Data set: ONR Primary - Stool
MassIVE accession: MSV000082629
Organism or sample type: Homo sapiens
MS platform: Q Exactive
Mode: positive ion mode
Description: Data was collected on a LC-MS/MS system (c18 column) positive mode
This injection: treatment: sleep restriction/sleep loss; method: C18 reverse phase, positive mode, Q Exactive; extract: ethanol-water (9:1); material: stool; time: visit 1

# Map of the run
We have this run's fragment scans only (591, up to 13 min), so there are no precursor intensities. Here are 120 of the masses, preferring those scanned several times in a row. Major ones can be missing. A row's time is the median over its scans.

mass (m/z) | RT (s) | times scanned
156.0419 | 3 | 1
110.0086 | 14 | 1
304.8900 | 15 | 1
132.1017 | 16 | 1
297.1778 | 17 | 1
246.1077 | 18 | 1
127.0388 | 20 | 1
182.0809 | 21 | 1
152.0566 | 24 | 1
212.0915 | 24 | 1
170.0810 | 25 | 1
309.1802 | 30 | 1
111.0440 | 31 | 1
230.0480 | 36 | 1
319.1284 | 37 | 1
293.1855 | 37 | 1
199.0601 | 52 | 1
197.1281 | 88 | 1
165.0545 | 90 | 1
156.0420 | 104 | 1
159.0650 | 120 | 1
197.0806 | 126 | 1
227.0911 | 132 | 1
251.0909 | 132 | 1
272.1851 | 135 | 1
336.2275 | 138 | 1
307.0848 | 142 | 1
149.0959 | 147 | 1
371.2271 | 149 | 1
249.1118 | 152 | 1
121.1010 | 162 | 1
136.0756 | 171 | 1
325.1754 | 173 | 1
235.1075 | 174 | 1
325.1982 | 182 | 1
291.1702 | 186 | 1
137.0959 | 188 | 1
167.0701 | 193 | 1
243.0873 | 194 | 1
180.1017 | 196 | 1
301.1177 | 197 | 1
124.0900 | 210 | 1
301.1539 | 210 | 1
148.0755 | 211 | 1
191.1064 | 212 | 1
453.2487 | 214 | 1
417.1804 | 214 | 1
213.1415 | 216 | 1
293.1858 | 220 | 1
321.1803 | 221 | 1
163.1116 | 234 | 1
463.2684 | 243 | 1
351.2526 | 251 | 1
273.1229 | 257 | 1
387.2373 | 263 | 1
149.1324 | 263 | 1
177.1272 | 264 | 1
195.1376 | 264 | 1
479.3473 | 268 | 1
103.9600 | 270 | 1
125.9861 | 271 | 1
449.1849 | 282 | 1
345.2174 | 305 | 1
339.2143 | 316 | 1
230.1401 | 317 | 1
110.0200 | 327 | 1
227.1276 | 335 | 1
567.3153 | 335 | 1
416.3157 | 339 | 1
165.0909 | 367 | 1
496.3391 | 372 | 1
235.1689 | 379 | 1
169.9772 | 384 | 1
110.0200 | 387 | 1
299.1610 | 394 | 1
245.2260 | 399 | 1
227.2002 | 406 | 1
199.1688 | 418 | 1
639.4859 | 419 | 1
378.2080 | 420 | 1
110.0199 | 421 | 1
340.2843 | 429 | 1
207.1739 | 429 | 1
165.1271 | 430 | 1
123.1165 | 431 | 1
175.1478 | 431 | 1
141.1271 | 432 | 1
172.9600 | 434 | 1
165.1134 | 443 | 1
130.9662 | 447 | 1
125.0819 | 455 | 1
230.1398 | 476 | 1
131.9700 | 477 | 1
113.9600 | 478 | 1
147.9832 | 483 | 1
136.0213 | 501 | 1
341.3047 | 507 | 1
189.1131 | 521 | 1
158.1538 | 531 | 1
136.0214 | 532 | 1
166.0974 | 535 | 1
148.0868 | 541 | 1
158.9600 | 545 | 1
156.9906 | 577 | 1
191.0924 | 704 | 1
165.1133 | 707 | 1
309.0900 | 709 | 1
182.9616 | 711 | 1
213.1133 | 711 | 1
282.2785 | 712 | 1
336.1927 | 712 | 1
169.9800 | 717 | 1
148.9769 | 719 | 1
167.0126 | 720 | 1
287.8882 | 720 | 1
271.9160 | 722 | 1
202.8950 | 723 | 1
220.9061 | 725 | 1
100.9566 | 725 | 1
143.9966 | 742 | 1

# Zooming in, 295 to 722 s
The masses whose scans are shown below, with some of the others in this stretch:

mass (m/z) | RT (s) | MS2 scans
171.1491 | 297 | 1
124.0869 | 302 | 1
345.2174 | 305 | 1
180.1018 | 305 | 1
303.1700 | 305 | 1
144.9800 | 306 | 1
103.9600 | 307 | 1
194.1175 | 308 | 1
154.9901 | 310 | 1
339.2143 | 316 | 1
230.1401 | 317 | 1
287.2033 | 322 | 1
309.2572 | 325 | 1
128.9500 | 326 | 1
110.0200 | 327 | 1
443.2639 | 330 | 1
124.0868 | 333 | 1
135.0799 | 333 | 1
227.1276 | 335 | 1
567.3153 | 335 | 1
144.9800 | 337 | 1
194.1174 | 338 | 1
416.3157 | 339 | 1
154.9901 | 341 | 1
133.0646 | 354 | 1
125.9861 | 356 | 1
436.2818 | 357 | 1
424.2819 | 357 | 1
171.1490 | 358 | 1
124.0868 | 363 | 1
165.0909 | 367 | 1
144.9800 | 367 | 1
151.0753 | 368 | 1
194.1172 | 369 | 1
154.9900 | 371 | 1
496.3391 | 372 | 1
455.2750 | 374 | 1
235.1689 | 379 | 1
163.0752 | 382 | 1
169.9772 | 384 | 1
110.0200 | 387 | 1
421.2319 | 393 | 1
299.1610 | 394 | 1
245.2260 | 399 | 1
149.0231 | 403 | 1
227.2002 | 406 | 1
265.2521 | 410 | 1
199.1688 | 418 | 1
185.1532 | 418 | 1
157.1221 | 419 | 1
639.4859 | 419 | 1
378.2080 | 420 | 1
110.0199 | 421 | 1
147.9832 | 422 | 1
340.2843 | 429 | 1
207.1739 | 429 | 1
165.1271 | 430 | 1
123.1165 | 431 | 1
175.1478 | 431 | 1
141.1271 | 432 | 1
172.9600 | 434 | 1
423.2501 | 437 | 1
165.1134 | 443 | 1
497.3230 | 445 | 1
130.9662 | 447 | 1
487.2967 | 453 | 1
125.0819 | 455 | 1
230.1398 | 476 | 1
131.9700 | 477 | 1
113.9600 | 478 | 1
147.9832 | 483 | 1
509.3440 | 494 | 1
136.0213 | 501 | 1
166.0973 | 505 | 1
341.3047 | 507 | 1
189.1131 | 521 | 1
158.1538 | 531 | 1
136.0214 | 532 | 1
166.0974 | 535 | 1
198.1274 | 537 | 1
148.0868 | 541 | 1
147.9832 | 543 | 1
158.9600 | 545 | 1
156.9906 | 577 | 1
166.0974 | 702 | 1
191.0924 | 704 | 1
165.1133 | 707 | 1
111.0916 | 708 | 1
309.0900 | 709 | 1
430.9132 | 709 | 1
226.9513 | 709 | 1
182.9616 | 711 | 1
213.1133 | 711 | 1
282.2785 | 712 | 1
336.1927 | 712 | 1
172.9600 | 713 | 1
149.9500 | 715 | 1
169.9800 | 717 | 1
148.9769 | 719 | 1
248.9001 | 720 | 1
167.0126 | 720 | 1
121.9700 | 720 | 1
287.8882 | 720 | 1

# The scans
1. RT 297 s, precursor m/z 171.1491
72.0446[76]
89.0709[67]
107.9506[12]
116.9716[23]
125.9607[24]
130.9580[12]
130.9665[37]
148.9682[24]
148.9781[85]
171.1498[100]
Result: Ion formula probably C9H19N2O+.

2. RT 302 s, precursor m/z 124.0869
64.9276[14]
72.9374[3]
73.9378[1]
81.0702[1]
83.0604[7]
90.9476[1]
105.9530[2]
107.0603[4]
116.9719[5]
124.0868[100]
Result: Ion formula C6H10N3+; adduct and structure open.

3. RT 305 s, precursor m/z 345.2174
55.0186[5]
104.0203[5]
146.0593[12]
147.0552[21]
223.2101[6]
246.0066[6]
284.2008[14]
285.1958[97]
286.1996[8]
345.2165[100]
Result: C20H29N2O3+; most likely C20H28N2O3 as [M+H]+. No structure assigned. A better scan would help confirm this.
Annotated peaks:
55.0186 = C3H3O+
146.0593 = C9H8NO+
147.0552 = C8H7N2O+
284.2008 = C19H26NO+ (CH3NO2 lost)
285.1958 = C18H25N2O+ (C2H4O2 lost)
345.2165 = C20H29N2O3+ (precursor)

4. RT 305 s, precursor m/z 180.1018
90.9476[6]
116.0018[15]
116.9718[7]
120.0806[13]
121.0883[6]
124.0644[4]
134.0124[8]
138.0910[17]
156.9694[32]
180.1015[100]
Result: Ion formula probably C10H14NO2+.

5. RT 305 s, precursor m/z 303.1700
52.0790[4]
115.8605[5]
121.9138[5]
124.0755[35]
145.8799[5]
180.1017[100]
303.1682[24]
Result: C17H23N2O3+; most likely C17H22N2O3 as [M+H]+. No structure assigned.
Annotated peaks:
124.0755 = C7H10NO+
180.1017 = C10H14NO2+
303.1682 = C17H23N2O3+ (precursor)
Possible structures for C17H22N2O3 [M+H]+ (probability):
CCCn1c(C)cc(=O)c(O)c1CNc1ccc(OC)cc1: 0.17
C=CCN(CC=C)C(=O)N(C)CC1COc2ccccc2O1: 0.06
not listed: 0.77

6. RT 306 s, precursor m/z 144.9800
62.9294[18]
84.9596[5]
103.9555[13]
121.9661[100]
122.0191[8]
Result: Reads as inorganic or metal-containing ion.

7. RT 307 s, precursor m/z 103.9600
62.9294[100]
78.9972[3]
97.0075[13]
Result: Reads as inorganic or metal-containing ion.

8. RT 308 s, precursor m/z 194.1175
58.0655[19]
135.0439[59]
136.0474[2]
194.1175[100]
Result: C11H16NO2+; most likely C11H16NO2 as [M]+. No structure assigned.
Annotated peaks:
58.0655 = C3H8N+
135.0439 = C8H7O2+ (C3H9N lost)
194.1175 = C11H16NO2+ (precursor)
Possible structures for C11H16NO2 [M]+ (probability):
(4-carboxyphenyl)methyl-trimethylazanium, C[N+](C)(C)Cc1ccc(C(=O)O)cc1: 0.53
(3-carboxyphenyl)methyl-trimethylazanium, C[N+](C)(C)Cc1cccc(C(=O)O)c1: 0.06
not listed: 0.41

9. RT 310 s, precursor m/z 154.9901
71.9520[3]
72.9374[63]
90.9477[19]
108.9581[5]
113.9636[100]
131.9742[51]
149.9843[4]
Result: Reads as inorganic or metal-containing ion.

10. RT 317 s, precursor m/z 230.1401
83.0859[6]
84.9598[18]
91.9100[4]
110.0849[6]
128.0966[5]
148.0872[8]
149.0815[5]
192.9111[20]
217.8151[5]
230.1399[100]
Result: Ion formula probably C12H16N5+. A better scan would help confirm this.

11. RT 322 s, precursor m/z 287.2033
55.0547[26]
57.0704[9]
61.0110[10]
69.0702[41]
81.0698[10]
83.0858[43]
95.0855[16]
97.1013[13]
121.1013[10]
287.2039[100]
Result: By mass alone: 97.1013 C7H13+, 95.0855 C7H11+, 83.0858 C6H11+, 81.0698 C6H9+, 69.0702 C5H9+.

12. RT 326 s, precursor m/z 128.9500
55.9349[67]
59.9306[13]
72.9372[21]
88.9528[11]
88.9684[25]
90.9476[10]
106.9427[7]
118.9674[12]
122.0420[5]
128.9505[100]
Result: Reads as inorganic or metal-containing ion.

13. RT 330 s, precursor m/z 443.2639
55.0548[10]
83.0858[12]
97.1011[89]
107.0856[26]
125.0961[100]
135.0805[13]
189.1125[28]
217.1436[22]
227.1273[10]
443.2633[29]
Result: Ion formula probably C23H39O8+.
Annotated peaks:
55.0548 = C4H7+
83.0858 = C6H11+
97.1011 = C7H13+
107.0856 = C8H11+
125.0961 = C8H13O+
135.0805 = C9H11O+
189.1125 = C9H17O4+
217.1436 = C11H21O4+
227.1273 = C12H19O4+
443.2633 = C23H39O8+ (precursor)

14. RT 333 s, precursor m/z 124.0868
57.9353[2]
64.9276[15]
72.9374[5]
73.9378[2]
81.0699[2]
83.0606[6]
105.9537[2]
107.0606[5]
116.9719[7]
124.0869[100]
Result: Ion formula C6H10N3+; adduct and structure open.

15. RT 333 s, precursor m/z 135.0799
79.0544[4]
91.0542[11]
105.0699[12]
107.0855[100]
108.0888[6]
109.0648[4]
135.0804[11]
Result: C9H11O+; most likely C9H10O as [M+H]+. No structure assigned. Class: Benzene and substituted derivatives.
Annotated peaks:
79.0544 = C6H7+ (C3H4O lost)
91.0542 = C7H7+ (C2H4O lost)
105.0699 = C8H9+ (CH2O lost)
107.0855 = C8H11+ (CO lost)
109.0648 = C7H9O+ (C2H2 lost)
135.0804 = C9H11O+ (precursor)
Possible structures for C9H10O [M+H]+ (probability):
3,4-Dimethylbenzaldehyde, Cc1ccc(C=O)cc1C: 0.15
2,4-Dimethylbenzaldehyde, Cc1ccc(C=O)c(C)c1: 0.07
3,5-Dimethylbenzaldehyde, Cc1cc(C)cc(C=O)c1: 0.04
not listed: 0.74

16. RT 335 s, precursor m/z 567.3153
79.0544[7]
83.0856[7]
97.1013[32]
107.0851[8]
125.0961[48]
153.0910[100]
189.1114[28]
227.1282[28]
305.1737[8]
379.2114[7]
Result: Ion formula probably C30H47O10+. Another ion of the same compound would help confirm this.
Annotated peaks:
79.0544 = C6H7+
83.0856 = C6H11+
97.1013 = C7H13+
107.0851 = C8H11+
125.0961 = C8H13O+
153.0910 = C9H13O2+
189.1114 = C9H17O4+
227.1282 = C12H19O4+
305.1737 = C18H25O4+
379.2114 = C21H31O6+

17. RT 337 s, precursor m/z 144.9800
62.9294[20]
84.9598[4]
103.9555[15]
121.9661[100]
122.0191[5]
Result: Reads as inorganic or metal-containing ion.

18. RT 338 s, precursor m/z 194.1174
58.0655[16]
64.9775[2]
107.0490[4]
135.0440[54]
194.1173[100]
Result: C11H16NO2+; most likely C11H16NO2 as [M]+. No structure assigned.
Annotated peaks:
58.0655 = C3H8N+
107.0490 = C7H7O+ (C4H9NO lost)
135.0440 = C8H7O2+ (C3H9N lost)
194.1173 = C11H16NO2+ (precursor)
Possible structures for C11H16NO2 [M]+ (probability):
(4-carboxyphenyl)methyl-trimethylazanium, C[N+](C)(C)Cc1ccc(C(=O)O)cc1: 0.53
(3-carboxyphenyl)methyl-trimethylazanium, C[N+](C)(C)Cc1cccc(C(=O)O)c1: 0.06
not listed: 0.41

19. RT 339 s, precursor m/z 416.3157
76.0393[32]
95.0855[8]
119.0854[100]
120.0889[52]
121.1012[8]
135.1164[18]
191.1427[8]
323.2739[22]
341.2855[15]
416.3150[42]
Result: [M+H-H2O]+ of C26H43NO4, probably Glycolithocholic acid, CC(CCC(=O)NCC(=O)O)C1CCC2C3CCC4CC(O)CCC4(C)C3CCC12C.
Annotated peaks:
76.0393 = C2H6NO2+
95.0855 = C7H11+
119.0854 = C9H11+
121.1012 = C9H13+
135.1164 = C10H15+
191.1427 = C13H19O+
323.2739 = C24H35+ (C2H7NO3 lost)
416.3150 = C26H42NO3+ (precursor)
Possible structures for C26H43NO4 [M+H-H2O]+ (probability):
Glycolithocholic acid, CC(CCC(=O)NCC(=O)O)C1CCC2C3CCC4CC(O)CCC4(C)C3CCC12C: 0.83
not listed: 0.17

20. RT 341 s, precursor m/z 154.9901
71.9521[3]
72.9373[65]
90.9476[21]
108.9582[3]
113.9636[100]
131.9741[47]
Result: Reads as inorganic or metal-containing ion.

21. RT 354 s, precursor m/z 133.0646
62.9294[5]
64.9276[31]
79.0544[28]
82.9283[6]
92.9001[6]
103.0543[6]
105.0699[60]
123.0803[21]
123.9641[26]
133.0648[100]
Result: Ion formula C9H9O+; adduct and structure open.

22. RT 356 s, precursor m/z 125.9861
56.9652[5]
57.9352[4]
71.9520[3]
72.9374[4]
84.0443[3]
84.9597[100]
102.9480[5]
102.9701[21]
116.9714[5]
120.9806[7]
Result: Reads as inorganic or metal-containing ion.

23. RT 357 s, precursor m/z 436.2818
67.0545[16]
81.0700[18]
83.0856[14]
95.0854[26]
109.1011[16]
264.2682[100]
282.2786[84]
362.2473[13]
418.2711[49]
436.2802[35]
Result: Probably LPE O-16:2, C21H42NO6P, as [M+H]+.
Annotated peaks:
67.0545 = C5H7+
81.0700 = C6H9+
83.0856 = C6H11+
95.0854 = C7H11+
109.1011 = C8H13+
264.2682 = C18H34N+
282.2786 = C18H36NO+
418.2711 = C21H41NO5P+ (H2O lost)
436.2802 = C21H43NO6P+ (precursor)

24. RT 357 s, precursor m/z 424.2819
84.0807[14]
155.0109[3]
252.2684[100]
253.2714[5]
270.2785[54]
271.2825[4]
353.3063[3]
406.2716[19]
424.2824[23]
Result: C20H43NO6P+; most likely C20H42NO6P as [M+H]+. No structure assigned. Class: Glycerophospholipids.
Annotated peaks:
84.0807 = C5H10N+
252.2684 = C17H34N+
270.2785 = C17H36NO+
406.2716 = C20H41NO5P+ (H2O lost)
424.2824 = C20H43NO6P+ (precursor)

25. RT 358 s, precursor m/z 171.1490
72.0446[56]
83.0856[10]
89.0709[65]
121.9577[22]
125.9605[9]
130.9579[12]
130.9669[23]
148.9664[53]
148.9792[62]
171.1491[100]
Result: C9H19N2O+; most likely C9H18N2O as [M+H]+. No structure assigned.

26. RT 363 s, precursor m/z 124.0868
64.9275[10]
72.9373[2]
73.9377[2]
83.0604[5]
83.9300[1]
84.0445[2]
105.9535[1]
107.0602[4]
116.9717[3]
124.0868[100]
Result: Ion formula probably C6H10N3+.

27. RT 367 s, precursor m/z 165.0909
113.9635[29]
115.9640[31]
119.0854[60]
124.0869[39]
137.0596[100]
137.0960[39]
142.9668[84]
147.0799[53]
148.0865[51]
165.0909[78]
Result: C10H13O2+; most likely C10H12O2 as [M+H]+. No structure assigned.

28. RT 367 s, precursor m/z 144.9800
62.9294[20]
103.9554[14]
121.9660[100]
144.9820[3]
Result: Reads as inorganic or metal-containing ion. A better scan would help confirm this.

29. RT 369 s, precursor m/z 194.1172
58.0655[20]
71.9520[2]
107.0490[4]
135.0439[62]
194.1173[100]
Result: C11H16NO2+; most likely C11H16NO2 as [M]+. No structure assigned.
Annotated peaks:
58.0655 = C3H8N+
107.0490 = C7H7O+ (C4H9NO lost)
135.0439 = C8H7O2+ (C3H9N lost)
194.1173 = C11H16NO2+ (precursor)
Possible structures for C11H16NO2 [M]+ (probability):
(4-carboxyphenyl)methyl-trimethylazanium, C[N+](C)(C)Cc1ccc(C(=O)O)cc1: 0.54
(3-carboxyphenyl)methyl-trimethylazanium, C[N+](C)(C)Cc1cccc(C(=O)O)c1: 0.06
not listed: 0.40

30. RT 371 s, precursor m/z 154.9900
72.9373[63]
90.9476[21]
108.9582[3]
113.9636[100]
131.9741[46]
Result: Reads as inorganic or metal-containing ion.

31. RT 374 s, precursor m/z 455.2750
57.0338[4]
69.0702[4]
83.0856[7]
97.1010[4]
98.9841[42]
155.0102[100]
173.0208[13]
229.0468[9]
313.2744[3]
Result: A weak lead: LPG O-15:1, C21H43O8P, [M+H]+.
Annotated peaks:
57.0338 = C3H5O+
83.0856 = C6H11+
98.9841 = H4O4P+
155.0102 = C3H8O5P+
173.0208 = C3H10O6P+
229.0468 = C6H14O7P+

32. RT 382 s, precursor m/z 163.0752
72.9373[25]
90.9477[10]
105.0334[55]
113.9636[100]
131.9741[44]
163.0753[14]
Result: Ion formula C10H11O2+; adduct and structure open. Some main peaks are unassigned, so the spectrum may be mixed.

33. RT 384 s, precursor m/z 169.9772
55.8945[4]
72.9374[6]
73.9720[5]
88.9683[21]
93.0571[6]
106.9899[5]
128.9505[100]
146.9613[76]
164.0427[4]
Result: Reads as inorganic or metal-containing ion.

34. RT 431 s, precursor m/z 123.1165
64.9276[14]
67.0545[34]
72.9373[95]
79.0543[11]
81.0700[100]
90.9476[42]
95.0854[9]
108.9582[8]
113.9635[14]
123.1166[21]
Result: Ion formula C9H15+; adduct and structure open. A better scan would help confirm this.

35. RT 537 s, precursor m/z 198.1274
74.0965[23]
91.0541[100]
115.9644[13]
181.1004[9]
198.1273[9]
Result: Ion formula C14H16N+; adduct and structure open.
Annotated peaks:
91.0541 = C7H7+
181.1004 = C14H13+ (NH3 lost)
198.1273 = C14H16N+ (precursor)

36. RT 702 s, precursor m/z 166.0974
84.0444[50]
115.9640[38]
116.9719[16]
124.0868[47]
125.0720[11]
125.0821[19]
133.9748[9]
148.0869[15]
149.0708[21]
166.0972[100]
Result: Ion formula C8H12N3O+; adduct and structure open.
Annotated peaks:
84.0444 = C4H6NO+ (C4H6N2 lost)
124.0868 = C6H10N3+ (C2H2O lost)
148.0869 = C8H10N3+ (H2O lost)
149.0708 = C8H9N2O+ (NH3 lost)
166.0972 = C8H12N3O+ (precursor)

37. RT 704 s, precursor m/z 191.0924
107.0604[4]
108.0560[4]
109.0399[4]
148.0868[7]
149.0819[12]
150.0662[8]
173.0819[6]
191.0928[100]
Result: Ion formula C9H11N4O+; adduct and structure open.
Annotated peaks:
107.0604 = C6H7N2+ (C3H4N2O lost)
108.0560 = C5H6N3+ (C4H5NO lost)
109.0399 = C5H5N2O+ (C4H6N2 lost)
148.0868 = C8H10N3+ (HNCO lost)
149.0819 = C7H9N4+ (C2H2O lost)
150.0662 = C7H8N3O+ (C2H3N lost)
173.0819 = C9H9N4+ (H2O lost)
191.0928 = C9H11N4O+ (precursor)

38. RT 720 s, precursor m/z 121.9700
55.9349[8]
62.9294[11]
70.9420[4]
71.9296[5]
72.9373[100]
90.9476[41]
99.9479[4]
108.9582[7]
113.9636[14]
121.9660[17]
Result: Reads as inorganic or metal-containing ion.

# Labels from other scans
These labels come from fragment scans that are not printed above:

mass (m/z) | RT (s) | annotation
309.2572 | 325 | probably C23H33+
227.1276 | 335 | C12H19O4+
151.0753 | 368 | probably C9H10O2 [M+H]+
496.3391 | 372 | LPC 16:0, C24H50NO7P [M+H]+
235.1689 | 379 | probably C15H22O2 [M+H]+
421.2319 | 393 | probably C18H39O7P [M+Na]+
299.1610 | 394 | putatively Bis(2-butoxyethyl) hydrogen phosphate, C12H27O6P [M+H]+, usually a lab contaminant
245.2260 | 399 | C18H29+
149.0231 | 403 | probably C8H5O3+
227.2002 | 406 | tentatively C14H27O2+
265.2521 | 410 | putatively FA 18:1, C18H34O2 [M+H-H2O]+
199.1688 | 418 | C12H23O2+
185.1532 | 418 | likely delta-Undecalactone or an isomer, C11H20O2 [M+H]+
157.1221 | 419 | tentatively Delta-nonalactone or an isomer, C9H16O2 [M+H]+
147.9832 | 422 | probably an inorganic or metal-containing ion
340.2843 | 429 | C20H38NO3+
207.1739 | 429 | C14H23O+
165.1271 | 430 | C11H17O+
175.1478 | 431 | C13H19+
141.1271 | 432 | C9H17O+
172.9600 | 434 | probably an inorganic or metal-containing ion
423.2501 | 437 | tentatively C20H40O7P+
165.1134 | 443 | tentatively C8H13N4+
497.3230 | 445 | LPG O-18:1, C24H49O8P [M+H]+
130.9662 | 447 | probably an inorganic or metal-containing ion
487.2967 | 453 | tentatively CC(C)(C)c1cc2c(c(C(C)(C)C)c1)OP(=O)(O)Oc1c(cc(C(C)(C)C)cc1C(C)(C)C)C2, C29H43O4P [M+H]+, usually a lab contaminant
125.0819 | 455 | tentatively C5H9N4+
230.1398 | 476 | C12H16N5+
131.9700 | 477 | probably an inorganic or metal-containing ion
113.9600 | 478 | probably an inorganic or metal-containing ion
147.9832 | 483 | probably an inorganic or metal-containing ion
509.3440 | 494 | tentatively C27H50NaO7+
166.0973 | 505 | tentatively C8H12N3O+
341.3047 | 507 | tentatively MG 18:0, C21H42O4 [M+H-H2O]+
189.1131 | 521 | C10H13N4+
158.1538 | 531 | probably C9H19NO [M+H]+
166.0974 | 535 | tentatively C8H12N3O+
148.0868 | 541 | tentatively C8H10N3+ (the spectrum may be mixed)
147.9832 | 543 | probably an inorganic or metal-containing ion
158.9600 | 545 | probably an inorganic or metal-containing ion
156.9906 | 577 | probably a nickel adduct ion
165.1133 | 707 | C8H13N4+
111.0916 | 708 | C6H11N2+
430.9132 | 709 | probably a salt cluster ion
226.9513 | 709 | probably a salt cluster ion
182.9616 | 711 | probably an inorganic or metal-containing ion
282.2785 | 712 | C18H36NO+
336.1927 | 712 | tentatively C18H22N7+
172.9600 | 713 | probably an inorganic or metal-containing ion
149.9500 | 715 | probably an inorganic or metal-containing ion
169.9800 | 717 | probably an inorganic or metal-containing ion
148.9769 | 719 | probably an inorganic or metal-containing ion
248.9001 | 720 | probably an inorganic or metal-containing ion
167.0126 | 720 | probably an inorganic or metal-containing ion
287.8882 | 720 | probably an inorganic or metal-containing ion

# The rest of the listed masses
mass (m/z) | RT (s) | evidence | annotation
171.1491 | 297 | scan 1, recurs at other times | tentatively C9H19N2O+ (perhaps background, or a peak's tail)
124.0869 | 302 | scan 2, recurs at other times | probably C6H10N3+ (perhaps background, or a peak's tail)
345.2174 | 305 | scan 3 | probably C20H28N2O3 [M+H]+
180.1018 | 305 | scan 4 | tentatively C10H14NO2+
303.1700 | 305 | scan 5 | probably C17H22N2O3 [M+H]+
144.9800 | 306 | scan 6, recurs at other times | probably an inorganic or metal-containing ion (perhaps background, or a peak's tail)
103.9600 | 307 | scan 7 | probably an inorganic or metal-containing ion
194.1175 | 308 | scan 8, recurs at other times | probably C11H16NO2 [M]+ (perhaps background, or a peak's tail)
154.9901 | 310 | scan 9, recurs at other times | probably an inorganic or metal-containing ion (perhaps background, or a peak's tail)
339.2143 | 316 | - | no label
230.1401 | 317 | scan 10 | tentatively C12H16N5+
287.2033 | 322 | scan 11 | no label
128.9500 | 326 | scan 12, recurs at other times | probably an inorganic or metal-containing ion (perhaps background, or a peak's tail)
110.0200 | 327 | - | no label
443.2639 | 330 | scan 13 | tentatively C23H39O8+
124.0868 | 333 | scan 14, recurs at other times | probably C6H10N3+ (perhaps background, or a peak's tail)
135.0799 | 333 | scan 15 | probably C9H10O [M+H]+
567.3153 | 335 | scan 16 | tentatively C30H47O10+
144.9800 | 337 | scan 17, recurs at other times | probably an inorganic or metal-containing ion (perhaps background, or a peak's tail)
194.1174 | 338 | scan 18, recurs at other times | probably C11H16NO2 [M]+ (perhaps background, or a peak's tail)
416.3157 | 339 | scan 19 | likely Glycolithocholic acid, C26H43NO4 [M+H-H2O]+
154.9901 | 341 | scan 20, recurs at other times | probably an inorganic or metal-containing ion (perhaps background, or a peak's tail)
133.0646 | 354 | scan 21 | probably C9H9O+
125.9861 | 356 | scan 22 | probably an inorganic or metal-containing ion
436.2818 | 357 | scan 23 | likely LPE O-16:2, C21H42NO6P [M+H]+
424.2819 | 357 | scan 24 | probably C20H42NO6P [M+H]+
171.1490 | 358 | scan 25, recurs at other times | probably C9H18N2O [M+H]+ (perhaps background, or a peak's tail)
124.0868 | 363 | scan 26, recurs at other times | tentatively C6H10N3+ (perhaps background, or a peak's tail)
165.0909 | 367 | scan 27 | probably C10H12O2 [M+H]+
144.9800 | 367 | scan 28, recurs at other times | probably an inorganic or metal-containing ion (perhaps background, or a peak's tail)
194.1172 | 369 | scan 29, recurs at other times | probably C11H16NO2 [M]+ (perhaps background, or a peak's tail)
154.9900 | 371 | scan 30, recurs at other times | probably an inorganic or metal-containing ion (perhaps background, or a peak's tail)
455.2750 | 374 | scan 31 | tentatively LPG O-15:1, C21H43O8P [M+H]+
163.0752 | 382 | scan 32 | probably C10H11O2+ (the spectrum may be mixed)
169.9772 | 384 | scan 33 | probably an inorganic or metal-containing ion
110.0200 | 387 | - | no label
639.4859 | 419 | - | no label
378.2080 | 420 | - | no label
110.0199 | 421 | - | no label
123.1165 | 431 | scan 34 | probably C9H15+
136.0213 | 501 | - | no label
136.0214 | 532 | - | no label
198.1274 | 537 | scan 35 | C14H16N+
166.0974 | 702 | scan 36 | C8H12N3O+
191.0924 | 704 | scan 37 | C9H11N4O+
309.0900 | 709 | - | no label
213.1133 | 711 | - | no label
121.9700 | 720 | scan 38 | probably an inorganic or metal-containing ion